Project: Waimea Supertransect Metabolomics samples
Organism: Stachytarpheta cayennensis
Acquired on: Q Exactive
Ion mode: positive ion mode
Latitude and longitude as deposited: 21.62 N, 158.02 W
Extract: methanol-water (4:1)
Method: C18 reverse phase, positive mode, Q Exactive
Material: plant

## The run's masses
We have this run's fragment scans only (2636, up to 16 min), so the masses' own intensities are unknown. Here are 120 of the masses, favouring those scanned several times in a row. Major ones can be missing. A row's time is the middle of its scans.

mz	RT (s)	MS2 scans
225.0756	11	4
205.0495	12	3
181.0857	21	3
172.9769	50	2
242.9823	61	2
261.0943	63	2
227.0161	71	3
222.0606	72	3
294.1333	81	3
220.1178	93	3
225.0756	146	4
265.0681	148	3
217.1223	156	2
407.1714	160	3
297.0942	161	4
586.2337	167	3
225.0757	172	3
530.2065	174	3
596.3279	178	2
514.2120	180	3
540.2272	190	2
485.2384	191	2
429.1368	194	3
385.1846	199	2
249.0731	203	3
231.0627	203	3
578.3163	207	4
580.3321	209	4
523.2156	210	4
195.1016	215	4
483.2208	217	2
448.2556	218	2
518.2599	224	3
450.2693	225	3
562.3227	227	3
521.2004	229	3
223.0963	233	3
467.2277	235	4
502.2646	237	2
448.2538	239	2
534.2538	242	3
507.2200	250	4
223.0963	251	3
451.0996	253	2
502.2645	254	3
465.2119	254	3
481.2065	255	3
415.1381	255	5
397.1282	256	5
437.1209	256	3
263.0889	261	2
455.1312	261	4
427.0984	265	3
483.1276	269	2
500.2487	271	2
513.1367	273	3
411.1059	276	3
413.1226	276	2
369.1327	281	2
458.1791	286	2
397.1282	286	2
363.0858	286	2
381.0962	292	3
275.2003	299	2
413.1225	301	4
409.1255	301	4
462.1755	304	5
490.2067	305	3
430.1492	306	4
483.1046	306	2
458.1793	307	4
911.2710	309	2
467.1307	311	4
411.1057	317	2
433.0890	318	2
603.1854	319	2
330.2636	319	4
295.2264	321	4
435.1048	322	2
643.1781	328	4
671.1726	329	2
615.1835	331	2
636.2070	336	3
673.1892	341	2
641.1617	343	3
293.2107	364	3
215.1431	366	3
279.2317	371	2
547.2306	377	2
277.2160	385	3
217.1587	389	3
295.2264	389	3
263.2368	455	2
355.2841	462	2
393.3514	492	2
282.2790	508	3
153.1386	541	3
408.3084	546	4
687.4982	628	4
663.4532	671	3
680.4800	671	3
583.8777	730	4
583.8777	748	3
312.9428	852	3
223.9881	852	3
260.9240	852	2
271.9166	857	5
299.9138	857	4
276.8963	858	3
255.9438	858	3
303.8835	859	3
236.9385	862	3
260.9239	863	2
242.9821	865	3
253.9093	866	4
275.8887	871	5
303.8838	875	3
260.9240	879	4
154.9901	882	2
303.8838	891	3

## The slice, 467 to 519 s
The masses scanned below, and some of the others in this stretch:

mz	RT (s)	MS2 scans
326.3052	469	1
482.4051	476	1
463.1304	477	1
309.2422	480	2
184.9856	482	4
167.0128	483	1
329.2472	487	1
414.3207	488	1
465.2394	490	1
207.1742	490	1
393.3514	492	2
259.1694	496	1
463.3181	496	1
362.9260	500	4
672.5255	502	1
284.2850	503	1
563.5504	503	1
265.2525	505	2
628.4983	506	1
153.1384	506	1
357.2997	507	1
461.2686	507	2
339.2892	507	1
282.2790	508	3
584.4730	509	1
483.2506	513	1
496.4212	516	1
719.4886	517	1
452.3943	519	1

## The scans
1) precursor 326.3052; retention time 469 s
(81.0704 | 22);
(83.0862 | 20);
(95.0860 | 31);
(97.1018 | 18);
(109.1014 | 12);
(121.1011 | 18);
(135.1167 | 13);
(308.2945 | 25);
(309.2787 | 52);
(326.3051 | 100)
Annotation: A weak lead: NAE 18:1, C20H39NO2, [M+H]+.
Fragment ions: 326.3051: C20H40NO2+ precursor; 309.2787: C20H37O2+ (NH3 lost); 308.2945: C20H38NO+ (H2O lost); 135.1167: C10H15+; 121.1011: C9H13+; 109.1014: C8H13+; 97.1018: C7H13+; 95.0860: C7H11+; 83.0862: C6H11+; 81.0704: C6H9+

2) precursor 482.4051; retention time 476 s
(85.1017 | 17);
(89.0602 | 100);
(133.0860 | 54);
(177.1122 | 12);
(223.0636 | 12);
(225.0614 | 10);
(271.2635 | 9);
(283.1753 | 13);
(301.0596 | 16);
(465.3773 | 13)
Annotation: C25H56NO7+; most likely C25H52O7 as [M+NH4]+. No structure assigned. Likely class: Organooxygen compounds.
Fragment ions: 283.1753: C12H27O7+ (C13H29N lost); 85.1017: C6H13+

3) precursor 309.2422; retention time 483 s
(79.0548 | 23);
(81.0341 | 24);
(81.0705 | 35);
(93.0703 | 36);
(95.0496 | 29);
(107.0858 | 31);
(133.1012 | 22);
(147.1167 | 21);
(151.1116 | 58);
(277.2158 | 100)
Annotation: Likely the lipid FA 18:3;O methyl ester (C19H32O3, [M+H]+).
Fragment ions: 277.2158: C18H29O2+ (CH4O lost); 151.1116: C10H15O+ (C9H18O2 lost); 147.1167: C11H15+ (C8H18O3 lost); 133.1012: C10H13+ (C9H20O3 lost); 107.0858: C8H11+; 95.0496: C6H7O+; 93.0703: C7H9+; 81.0705: C6H9+; 81.0341: C5H5O+; 79.0548: C6H7+

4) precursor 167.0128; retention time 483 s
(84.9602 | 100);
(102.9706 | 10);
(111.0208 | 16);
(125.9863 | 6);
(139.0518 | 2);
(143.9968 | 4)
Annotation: Likely inorganic or metal-containing ion.

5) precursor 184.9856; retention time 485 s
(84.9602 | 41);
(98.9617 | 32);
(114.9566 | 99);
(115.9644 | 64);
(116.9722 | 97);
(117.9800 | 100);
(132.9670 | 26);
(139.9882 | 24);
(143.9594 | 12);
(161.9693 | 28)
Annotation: Likely inorganic or metal-containing ion.

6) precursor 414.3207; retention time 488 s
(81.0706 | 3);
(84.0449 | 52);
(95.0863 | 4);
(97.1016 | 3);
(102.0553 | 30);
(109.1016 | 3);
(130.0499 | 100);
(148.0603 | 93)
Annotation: C23H43NO5, seen as [M+H]+. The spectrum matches Glu-C18:0, CCCCCCCCCCCCCCCCCC(=O)NC(CCC(=O)O)C(=O)O (MSI level 2). Branching and double-bond position are not determined by this spectrum.
Fragment ions: 148.0603: C5H10NO4+; 130.0499: C5H8NO3+; 109.1016: C8H13+; 102.0553: C4H8NO2+; 97.1016: C7H13+; 95.0863: C7H11+; 84.0449: C4H6NO+; 81.0706: C6H9+

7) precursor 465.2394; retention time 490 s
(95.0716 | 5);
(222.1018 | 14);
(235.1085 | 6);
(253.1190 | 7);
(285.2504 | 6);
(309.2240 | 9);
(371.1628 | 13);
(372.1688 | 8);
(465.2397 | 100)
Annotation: The ion is C30H34NaO3+. Another ion of the same compound would help confirm this.

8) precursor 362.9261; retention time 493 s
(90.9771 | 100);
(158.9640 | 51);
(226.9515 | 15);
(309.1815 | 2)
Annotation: Likely salt cluster ion.

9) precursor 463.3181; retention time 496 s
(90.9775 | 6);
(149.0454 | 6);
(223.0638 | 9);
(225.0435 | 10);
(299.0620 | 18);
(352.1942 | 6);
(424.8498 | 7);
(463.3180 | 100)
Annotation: The ion is C29H44NaO3+. Another ion of the same compound would help confirm this.

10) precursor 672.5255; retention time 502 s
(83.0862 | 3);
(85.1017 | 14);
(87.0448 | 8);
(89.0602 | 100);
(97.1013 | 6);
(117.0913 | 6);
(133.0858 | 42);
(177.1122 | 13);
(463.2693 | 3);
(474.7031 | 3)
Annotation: [M+NH4]+ of C34H70O11; a weak lead is CCCCCCCCCCCCCCOCCOCCOCCOCCOCCOCCOCCOCCOCCOCCO or something close to it.
Fragment ions: 177.1122: C8H17O4+; 133.0858: C6H13O3+; 117.0913: C6H13O2+; 97.1013: C7H13+; 89.0602: C4H9O2+; 87.0448: C4H7O2+; 85.1017: C6H13+

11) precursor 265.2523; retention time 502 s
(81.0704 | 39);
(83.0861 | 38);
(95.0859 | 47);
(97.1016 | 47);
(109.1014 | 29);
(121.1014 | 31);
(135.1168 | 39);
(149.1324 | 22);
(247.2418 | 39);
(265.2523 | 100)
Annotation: The ion is C18H33O+.
Fragment ions: 265.2523: C18H33O+ precursor; 247.2418: C18H31+ (H2O lost); 149.1324: C11H17+ (C7H16O lost); 135.1168: C10H15+ (C8H18O lost); 121.1014: C9H13+ (C9H20O lost); 109.1014: C8H13+ (C10H20O lost); 97.1016: C7H13+ (C11H20O lost); 95.0859: C7H11+ (C11H22O lost); 83.0861: C6H11+ (C12H22O lost); 81.0704: C6H9+ (C12H24O lost)

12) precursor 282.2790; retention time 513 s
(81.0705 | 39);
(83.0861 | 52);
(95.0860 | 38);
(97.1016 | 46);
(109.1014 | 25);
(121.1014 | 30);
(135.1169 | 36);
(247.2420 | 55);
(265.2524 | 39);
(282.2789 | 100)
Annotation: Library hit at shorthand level: FA 18:1 amide | C18H35NO | [M+H]+.
Fragment ions: 282.2789: C18H36NO+ precursor; 265.2524: C18H33O+ (NH3 lost); 247.2420: C18H31+ (H2O + NH3 lost); 135.1169: C10H15+; 121.1014: C9H13+; 109.1014: C8H13+ (C10H23NO lost); 97.1016: C7H13+ (C11H23NO lost); 95.0860: C7H11+ (C11H25NO lost); 83.0861: C6H11+ (C12H25NO lost); 81.0705: C6H9+

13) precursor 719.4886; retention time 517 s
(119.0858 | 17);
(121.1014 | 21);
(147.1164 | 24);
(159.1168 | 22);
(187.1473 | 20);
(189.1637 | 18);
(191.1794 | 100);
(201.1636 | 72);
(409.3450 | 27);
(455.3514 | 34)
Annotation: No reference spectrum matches. Formula candidates: C45H67O7+ 0.33. Small ions: 159.1168 C12H15+, 121.1014 C9H13+, 119.0858 C9H11+.

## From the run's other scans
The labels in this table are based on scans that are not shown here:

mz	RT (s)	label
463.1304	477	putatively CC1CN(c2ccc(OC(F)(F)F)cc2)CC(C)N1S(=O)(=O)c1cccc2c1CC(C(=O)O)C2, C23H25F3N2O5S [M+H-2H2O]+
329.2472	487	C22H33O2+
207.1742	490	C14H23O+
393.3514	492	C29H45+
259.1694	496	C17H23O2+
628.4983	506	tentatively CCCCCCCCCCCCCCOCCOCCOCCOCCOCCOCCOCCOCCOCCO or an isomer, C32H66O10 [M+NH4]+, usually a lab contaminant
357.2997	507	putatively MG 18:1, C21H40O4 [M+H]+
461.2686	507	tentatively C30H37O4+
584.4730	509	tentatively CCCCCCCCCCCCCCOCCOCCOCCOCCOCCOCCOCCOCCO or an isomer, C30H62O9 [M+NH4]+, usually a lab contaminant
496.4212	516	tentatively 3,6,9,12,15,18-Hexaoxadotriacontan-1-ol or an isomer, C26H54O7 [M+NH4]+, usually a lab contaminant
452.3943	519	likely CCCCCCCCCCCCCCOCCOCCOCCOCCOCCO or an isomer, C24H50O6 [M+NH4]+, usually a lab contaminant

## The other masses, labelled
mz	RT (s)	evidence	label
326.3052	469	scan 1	tentatively NAE 18:1, C20H39NO2 [M+H]+
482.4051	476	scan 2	probably C25H52O7 [M+NH4]+
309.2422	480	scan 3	likely FA 18:3;O methyl ester, C19H32O3 [M+H]+
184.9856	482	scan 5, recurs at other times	probably an inorganic or metal-containing ion (perhaps background, or a peak's tail)
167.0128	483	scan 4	probably an inorganic or metal-containing ion
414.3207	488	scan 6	putatively Glu-C18:0 or an isomer, C23H43NO5 [M+H]+
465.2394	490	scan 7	probably C30H34NaO3+
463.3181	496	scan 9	probably C29H44NaO3+
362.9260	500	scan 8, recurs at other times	probably a salt cluster ion (perhaps background, or a peak's tail)
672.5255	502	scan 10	tentatively CCCCCCCCCCCCCCOCCOCCOCCOCCOCCOCCOCCOCCOCCOCCO or an isomer, C34H70O11 [M+NH4]+, usually a lab contaminant
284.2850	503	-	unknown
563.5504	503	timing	probably [2M+H]+ of the molecule that gives 282.2790 (putatively FA 18:1 amide), usually a lab contaminant
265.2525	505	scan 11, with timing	probably [M+H-NH3]+ of the molecule that gives 282.2790 (putatively FA 18:1 amide), usually a lab contaminant
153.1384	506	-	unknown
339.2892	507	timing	probably [M+H-H2O]+ of the molecule that gives 357.2997 (putatively MG 18:1)
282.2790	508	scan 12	putatively FA 18:1 amide, C18H35NO [M+H]+, usually a lab contaminant
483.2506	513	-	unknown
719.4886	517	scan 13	unknown

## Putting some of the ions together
- At 507 s, 2 masses probably come from one molecule, putatively MG 18:1 (C21H40O4): 357.2997 [M+H]+ and 339.2892 [M+H-H2O]+.
- At 508 s, 3 masses probably come from one molecule, putatively FA 18:1 amide (C18H35NO), usually a lab contaminant: 282.2790 [M+H]+, 563.5504 [2M+H]+ and 265.2525 [M+H-NH3]+.